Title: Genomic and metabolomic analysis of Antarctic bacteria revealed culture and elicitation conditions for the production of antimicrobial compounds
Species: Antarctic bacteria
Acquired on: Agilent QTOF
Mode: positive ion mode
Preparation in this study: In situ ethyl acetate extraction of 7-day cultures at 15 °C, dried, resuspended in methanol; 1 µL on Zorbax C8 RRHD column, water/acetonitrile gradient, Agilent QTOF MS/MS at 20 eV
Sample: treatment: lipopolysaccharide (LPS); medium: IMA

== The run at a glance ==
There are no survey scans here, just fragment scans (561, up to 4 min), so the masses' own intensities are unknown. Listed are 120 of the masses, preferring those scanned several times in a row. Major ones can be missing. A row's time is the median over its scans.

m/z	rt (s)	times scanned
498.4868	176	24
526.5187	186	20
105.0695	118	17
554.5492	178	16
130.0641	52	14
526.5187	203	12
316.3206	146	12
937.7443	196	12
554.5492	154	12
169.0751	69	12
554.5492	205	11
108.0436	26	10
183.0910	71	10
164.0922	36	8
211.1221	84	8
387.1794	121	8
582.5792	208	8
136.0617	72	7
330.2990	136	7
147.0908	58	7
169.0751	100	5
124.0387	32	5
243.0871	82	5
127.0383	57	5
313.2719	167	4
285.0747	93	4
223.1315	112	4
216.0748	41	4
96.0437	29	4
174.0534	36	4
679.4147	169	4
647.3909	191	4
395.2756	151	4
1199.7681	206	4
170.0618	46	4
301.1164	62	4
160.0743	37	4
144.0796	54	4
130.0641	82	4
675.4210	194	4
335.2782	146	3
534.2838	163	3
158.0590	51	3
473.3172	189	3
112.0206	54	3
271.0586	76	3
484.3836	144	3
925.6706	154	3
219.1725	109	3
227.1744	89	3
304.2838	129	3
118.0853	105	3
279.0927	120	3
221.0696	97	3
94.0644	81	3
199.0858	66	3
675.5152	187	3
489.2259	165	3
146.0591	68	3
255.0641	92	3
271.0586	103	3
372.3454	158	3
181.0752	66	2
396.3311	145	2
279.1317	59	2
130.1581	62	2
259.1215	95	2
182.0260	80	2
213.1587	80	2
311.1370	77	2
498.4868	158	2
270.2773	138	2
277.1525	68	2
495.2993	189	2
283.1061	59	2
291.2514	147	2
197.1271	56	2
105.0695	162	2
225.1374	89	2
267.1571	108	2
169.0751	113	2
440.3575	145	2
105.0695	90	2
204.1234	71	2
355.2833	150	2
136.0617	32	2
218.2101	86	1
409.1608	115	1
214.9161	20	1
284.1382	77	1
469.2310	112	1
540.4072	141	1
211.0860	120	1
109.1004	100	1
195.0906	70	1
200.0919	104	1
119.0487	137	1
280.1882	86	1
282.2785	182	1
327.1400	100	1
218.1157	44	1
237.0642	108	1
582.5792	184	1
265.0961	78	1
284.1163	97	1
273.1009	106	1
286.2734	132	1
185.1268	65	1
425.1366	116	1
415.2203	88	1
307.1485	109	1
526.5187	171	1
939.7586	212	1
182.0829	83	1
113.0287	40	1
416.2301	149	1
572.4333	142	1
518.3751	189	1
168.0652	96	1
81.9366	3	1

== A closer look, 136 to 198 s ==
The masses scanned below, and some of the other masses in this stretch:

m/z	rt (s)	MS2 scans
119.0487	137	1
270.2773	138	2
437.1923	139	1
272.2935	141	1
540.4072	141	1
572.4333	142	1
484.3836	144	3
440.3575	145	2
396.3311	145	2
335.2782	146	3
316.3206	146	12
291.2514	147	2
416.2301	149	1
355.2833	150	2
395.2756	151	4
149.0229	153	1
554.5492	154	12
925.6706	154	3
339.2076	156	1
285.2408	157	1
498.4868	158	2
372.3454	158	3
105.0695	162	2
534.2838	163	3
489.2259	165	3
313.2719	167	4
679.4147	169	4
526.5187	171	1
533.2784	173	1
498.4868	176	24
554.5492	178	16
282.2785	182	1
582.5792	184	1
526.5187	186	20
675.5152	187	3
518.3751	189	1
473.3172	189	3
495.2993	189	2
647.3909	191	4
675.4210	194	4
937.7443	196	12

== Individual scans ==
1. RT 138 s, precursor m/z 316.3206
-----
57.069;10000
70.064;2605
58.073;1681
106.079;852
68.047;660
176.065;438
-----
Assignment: Composition C19H42NO2+; not identified further. Class: Fatty Acyls. This scan alone may not settle the call.
Peak assignments: 57.069: C4H9+

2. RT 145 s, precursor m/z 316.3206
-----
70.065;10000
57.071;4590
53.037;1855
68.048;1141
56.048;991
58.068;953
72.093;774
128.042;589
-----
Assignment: [M+H]+ of C19H41NO2; a weak lead is 2-[2-hydroxyethyl(pentadecyl)amino]ethanol, CCCCCCCCCCCCCCCN(CCO)CCO or something close to it. Class: Organonitrogen compounds.
Peak assignments: 53.037: C4H5+; 56.048: C3H6N+; 57.071: C4H9+; 68.048: C4H6N+; 70.065: C4H8N+

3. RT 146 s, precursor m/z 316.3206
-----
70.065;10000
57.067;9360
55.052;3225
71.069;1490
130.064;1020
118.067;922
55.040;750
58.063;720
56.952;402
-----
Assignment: Composition C19H42NO2+; not identified further. This scan alone may not settle the call. Much of the strong signal is not assigned to this ion.

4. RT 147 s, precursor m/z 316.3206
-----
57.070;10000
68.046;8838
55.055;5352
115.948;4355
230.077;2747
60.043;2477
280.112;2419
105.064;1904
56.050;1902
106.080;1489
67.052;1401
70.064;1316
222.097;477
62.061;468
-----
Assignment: Composition C19H42NO2+; not identified further. Class: Fatty Acyls. This scan alone may not settle the call.
Peak assignments: 55.055: C4H7+; 57.070: C4H9+; 67.052: C5H7+

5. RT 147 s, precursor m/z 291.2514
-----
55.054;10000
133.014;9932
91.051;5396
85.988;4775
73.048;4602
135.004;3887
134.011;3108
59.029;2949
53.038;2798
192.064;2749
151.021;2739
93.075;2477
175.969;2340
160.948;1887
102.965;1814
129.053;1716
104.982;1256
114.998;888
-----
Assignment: Best ion formula, uncertain: C16H35O4+. This scan alone may not settle the call. Much of the strong signal is not assigned to this ion.

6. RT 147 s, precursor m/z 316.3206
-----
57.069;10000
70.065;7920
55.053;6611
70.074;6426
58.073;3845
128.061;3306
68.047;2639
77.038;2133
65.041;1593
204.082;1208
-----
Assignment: [M+H]+ of C19H41NO2; a weak lead is 2-[2-hydroxyethyl(pentadecyl)amino]ethanol, CCCCCCCCCCCCCCCN(CCO)CCO or something close to it. Class: Organonitrogen compounds.
Peak assignments: 55.053: C4H7+; 57.069: C4H9+; 70.065: C4H8N+

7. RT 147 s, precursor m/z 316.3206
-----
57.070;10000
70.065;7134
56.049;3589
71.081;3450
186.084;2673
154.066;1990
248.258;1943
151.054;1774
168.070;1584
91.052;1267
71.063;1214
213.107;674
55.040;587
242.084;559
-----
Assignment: Composition C19H42NO2+; not identified further. Class: Fatty Acyls.
Peak assignments: 56.049: C3H6N+; 57.070: C4H9+; 70.065: C4H8N+
Ranked candidates for C19H38O2 [M+NH4]+: Isopropyl palmitate, CCCCCCCCCCCCCCCC(=O)OC(C)C: 0.28; heptyl dodecanoate, CCCCCCCCCCCC(=O)OCCCCCCC: 0.06; octyl undecanoate, CCCCCCCCCCC(=O)OCCCCCCCC: 0.06; Ethyl heptadecanoate, CCCCCCCCCCCCCCCCC(=O)OCC: 0.05; something else: 0.55

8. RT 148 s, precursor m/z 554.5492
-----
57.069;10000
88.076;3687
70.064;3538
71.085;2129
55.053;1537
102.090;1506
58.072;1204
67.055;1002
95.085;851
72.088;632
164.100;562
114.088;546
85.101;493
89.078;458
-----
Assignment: Best ion formula, uncertain: C35H72NO3+.
Peak assignments: 55.053: C4H7+; 57.069: C4H9+; 67.055: C5H7+; 71.085: C5H11+; 85.101: C6H13+; 95.085: C7H11+

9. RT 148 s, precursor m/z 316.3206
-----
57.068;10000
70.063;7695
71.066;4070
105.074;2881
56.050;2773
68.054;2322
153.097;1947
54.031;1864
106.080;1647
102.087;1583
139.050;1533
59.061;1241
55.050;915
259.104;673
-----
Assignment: Composition C19H42NO2+; not identified further. Much of the strong signal is not assigned to this ion.

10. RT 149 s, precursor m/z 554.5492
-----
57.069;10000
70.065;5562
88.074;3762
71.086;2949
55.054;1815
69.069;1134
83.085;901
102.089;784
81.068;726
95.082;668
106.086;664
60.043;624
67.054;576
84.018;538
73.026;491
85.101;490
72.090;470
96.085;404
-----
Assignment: Best ion formula, uncertain: C35H72NO3+.
Peak assignments: 55.054: C4H7+; 57.069: C4H9+; 67.054: C5H7+; 69.069: C5H9+; 71.086: C5H11+; 81.068: C6H9+; 83.085: C6H11+; 85.101: C6H13+

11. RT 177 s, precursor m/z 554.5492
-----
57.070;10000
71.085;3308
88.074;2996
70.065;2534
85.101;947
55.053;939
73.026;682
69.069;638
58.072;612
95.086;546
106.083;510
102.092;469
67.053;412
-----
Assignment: Best ion formula, uncertain: C35H72NO3+.
Peak assignments: 55.053: C4H7+; 57.070: C4H9+; 67.053: C5H7+; 69.069: C5H9+; 71.085: C5H11+; 85.101: C6H13+; 95.086: C7H11+

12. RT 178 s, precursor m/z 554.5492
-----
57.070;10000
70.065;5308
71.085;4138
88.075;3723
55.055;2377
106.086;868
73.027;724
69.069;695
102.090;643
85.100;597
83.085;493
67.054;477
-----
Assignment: Best ion formula, uncertain: C35H72NO3+.
Peak assignments: 55.055: C4H7+; 57.070: C4H9+; 67.054: C5H7+; 69.069: C5H9+; 71.085: C5H11+; 73.027: C3H5O2+; 83.085: C6H11+; 85.100: C6H13+

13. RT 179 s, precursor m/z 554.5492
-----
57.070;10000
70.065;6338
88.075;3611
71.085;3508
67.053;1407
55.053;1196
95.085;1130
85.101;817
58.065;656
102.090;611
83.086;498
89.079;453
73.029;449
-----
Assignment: Best ion formula, uncertain: C35H72NO3+.
Peak assignments: 55.053: C4H7+; 57.070: C4H9+; 67.053: C5H7+; 71.085: C5H11+; 73.029: C3H5O2+; 83.086: C6H11+; 85.101: C6H13+; 95.085: C7H11+

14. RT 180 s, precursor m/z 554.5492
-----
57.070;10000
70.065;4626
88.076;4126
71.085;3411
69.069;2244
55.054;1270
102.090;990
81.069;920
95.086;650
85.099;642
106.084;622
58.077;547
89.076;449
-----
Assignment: Best ion formula, uncertain: C35H72NO3+.
Peak assignments: 55.054: C4H7+; 57.070: C4H9+; 69.069: C5H9+; 71.085: C5H11+; 81.069: C6H9+; 85.099: C6H13+; 95.086: C7H11+

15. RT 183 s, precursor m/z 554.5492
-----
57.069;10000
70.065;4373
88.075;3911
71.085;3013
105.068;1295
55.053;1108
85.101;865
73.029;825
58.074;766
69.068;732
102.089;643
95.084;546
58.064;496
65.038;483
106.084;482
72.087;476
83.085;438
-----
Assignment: Best ion formula, uncertain: C35H72NO3+.
Peak assignments: 55.053: C4H7+; 57.069: C4H9+; 65.038: C5H5+; 69.068: C5H9+; 71.085: C5H11+; 73.029: C3H5O2+; 83.085: C6H11+; 85.101: C6H13+; 95.084: C7H11+; 105.068: C8H9+

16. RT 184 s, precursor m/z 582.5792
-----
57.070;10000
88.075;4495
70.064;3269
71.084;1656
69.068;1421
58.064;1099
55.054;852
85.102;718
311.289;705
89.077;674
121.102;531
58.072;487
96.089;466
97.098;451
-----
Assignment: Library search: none. Tentative formulas, best first: C37H76NO3+, score 0.81. If right, neutral C37H75NO3, [M+H]+. Under C37H76NO3+: fragments: 121.102 C9H13+, 88.075 C4H10NO+, 85.102 C6H13+, 71.084 C5H11+, 70.064 C4H8N+, 58.064 C3H8N+, 57.070 C4H9+, 55.054 C4H7+.

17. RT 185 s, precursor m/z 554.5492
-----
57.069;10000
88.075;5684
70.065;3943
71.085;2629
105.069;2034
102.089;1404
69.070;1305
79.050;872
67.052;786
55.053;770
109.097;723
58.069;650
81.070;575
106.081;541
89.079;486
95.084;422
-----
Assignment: Best ion formula, uncertain: C35H72NO3+.
Peak assignments: 55.053: C4H7+; 57.069: C4H9+; 69.070: C5H9+; 71.085: C5H11+; 81.070: C6H9+; 95.084: C7H11+; 105.069: C8H9+

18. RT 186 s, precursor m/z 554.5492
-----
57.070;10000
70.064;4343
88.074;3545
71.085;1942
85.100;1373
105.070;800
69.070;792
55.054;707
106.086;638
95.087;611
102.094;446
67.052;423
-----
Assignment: Best ion formula, uncertain: C35H72NO3+.
Peak assignments: 55.054: C4H7+; 57.070: C4H9+; 69.070: C5H9+; 71.085: C5H11+; 85.100: C6H13+; 105.070: C8H9+

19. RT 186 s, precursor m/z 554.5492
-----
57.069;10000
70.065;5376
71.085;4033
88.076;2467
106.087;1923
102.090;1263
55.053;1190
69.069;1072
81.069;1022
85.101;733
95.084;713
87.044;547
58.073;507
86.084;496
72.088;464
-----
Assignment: Best ion formula, uncertain: C35H72NO3+.
Peak assignments: 55.053: C4H7+; 57.069: C4H9+; 69.069: C5H9+; 71.085: C5H11+; 81.069: C6H9+; 85.101: C6H13+; 87.044: C4H7O2+; 95.084: C7H11+

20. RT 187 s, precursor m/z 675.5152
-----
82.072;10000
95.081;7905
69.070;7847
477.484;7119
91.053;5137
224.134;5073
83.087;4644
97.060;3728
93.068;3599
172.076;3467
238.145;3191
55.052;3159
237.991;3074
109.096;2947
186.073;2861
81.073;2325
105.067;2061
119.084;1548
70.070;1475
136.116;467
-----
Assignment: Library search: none. Formula: undetermined. Low-mass fragments fit 69.070 C5H9+, 55.052 C4H7+.

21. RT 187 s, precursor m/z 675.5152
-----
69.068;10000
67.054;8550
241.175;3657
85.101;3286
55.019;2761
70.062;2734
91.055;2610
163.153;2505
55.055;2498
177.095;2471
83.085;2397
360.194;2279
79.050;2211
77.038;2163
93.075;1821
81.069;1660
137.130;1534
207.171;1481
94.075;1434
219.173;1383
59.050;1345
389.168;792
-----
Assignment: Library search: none. Formula: undetermined. Low-mass fragments fit 163.153 C6H19N4O+, 85.101 C6H13+, 83.085 C6H11+, 69.068 C5H9+, 67.054 C5H7+, 59.050 C3H7O+, 55.055 C4H7+, 55.019 C3H3O+.

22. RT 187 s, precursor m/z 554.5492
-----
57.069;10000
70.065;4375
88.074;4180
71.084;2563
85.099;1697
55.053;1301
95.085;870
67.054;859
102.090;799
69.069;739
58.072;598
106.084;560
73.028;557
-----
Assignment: Best ion formula, uncertain: C35H72NO3+.
Peak assignments: 55.053: C4H7+; 57.069: C4H9+; 67.054: C5H7+; 69.069: C5H9+; 71.084: C5H11+; 73.028: C3H5O2+; 85.099: C6H13+; 95.085: C7H11+

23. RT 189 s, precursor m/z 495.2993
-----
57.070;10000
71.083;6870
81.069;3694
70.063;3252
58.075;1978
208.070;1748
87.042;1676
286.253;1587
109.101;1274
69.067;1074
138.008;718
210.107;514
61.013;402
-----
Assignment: Composition C29H45NaO3P+; not identified further. This ion alone may not settle the call.

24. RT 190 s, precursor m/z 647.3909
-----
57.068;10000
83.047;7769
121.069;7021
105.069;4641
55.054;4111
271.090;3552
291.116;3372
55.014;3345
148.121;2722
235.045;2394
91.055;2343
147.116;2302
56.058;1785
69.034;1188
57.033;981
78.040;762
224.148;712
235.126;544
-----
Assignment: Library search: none. Formula: undetermined. Low-mass fragments fit 57.033 C3H5O+, 55.054 C4H7+.

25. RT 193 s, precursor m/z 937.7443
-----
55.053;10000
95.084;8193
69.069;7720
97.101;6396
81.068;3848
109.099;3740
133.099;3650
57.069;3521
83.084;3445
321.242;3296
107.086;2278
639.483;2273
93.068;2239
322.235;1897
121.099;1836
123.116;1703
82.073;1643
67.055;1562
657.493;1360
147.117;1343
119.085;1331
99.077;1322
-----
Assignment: Best ion formula, uncertain: C57H102NaO8+.
Peak assignments: 55.053: C4H7+; 57.069: C4H9+; 67.055: C5H7+; 69.069: C5H9+; 97.101: C7H13+; 107.086: C8H11+; 119.085: C9H11+; 123.116: C9H15+; 147.117: C11H15+

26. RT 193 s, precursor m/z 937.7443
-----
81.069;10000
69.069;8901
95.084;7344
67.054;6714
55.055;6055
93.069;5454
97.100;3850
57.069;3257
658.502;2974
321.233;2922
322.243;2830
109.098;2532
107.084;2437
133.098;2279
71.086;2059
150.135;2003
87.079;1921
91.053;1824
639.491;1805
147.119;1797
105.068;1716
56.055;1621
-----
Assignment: Best ion formula, uncertain: C57H102NaO8+.
Peak assignments: 55.055: C4H7+; 57.069: C4H9+; 67.054: C5H7+; 69.069: C5H9+; 71.086: C5H11+; 87.079: C5H11O+; 93.069: C7H9+; 97.100: C7H13+

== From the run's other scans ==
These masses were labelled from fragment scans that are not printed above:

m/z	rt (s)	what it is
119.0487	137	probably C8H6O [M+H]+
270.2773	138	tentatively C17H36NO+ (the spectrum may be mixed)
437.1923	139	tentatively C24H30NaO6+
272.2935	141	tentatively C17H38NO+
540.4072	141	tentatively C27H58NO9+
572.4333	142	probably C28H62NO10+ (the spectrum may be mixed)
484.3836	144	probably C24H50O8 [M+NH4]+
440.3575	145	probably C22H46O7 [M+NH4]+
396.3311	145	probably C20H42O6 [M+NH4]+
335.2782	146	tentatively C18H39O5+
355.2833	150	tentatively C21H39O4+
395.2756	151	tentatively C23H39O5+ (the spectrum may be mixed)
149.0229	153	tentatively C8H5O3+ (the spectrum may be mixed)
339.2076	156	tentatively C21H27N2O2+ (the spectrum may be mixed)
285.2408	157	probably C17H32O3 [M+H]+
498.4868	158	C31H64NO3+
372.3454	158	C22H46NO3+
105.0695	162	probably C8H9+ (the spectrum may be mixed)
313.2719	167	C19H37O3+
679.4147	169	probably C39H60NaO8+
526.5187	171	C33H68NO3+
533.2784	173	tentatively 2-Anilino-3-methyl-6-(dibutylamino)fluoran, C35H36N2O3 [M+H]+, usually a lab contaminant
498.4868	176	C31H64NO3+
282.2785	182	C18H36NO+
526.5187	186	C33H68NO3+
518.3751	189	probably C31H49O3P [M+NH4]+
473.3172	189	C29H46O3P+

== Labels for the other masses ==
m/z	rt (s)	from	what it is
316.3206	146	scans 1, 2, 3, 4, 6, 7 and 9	tentatively 2-[2-hydroxyethyl(pentadecyl)amino]ethanol or an isomer, C19H41NO2 [M+H]+, usually a lab contaminant
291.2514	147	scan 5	tentatively C16H35O4+ (the spectrum may be mixed)
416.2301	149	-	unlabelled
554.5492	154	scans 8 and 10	tentatively C35H72NO3+
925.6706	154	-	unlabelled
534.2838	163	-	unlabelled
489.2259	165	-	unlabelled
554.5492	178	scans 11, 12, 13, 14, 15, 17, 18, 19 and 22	tentatively C35H72NO3+
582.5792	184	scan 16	unlabelled
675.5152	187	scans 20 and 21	unlabelled
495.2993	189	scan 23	probably C29H45NaO3P+
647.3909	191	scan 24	unlabelled
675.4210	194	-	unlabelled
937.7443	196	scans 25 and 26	tentatively C57H102NaO8+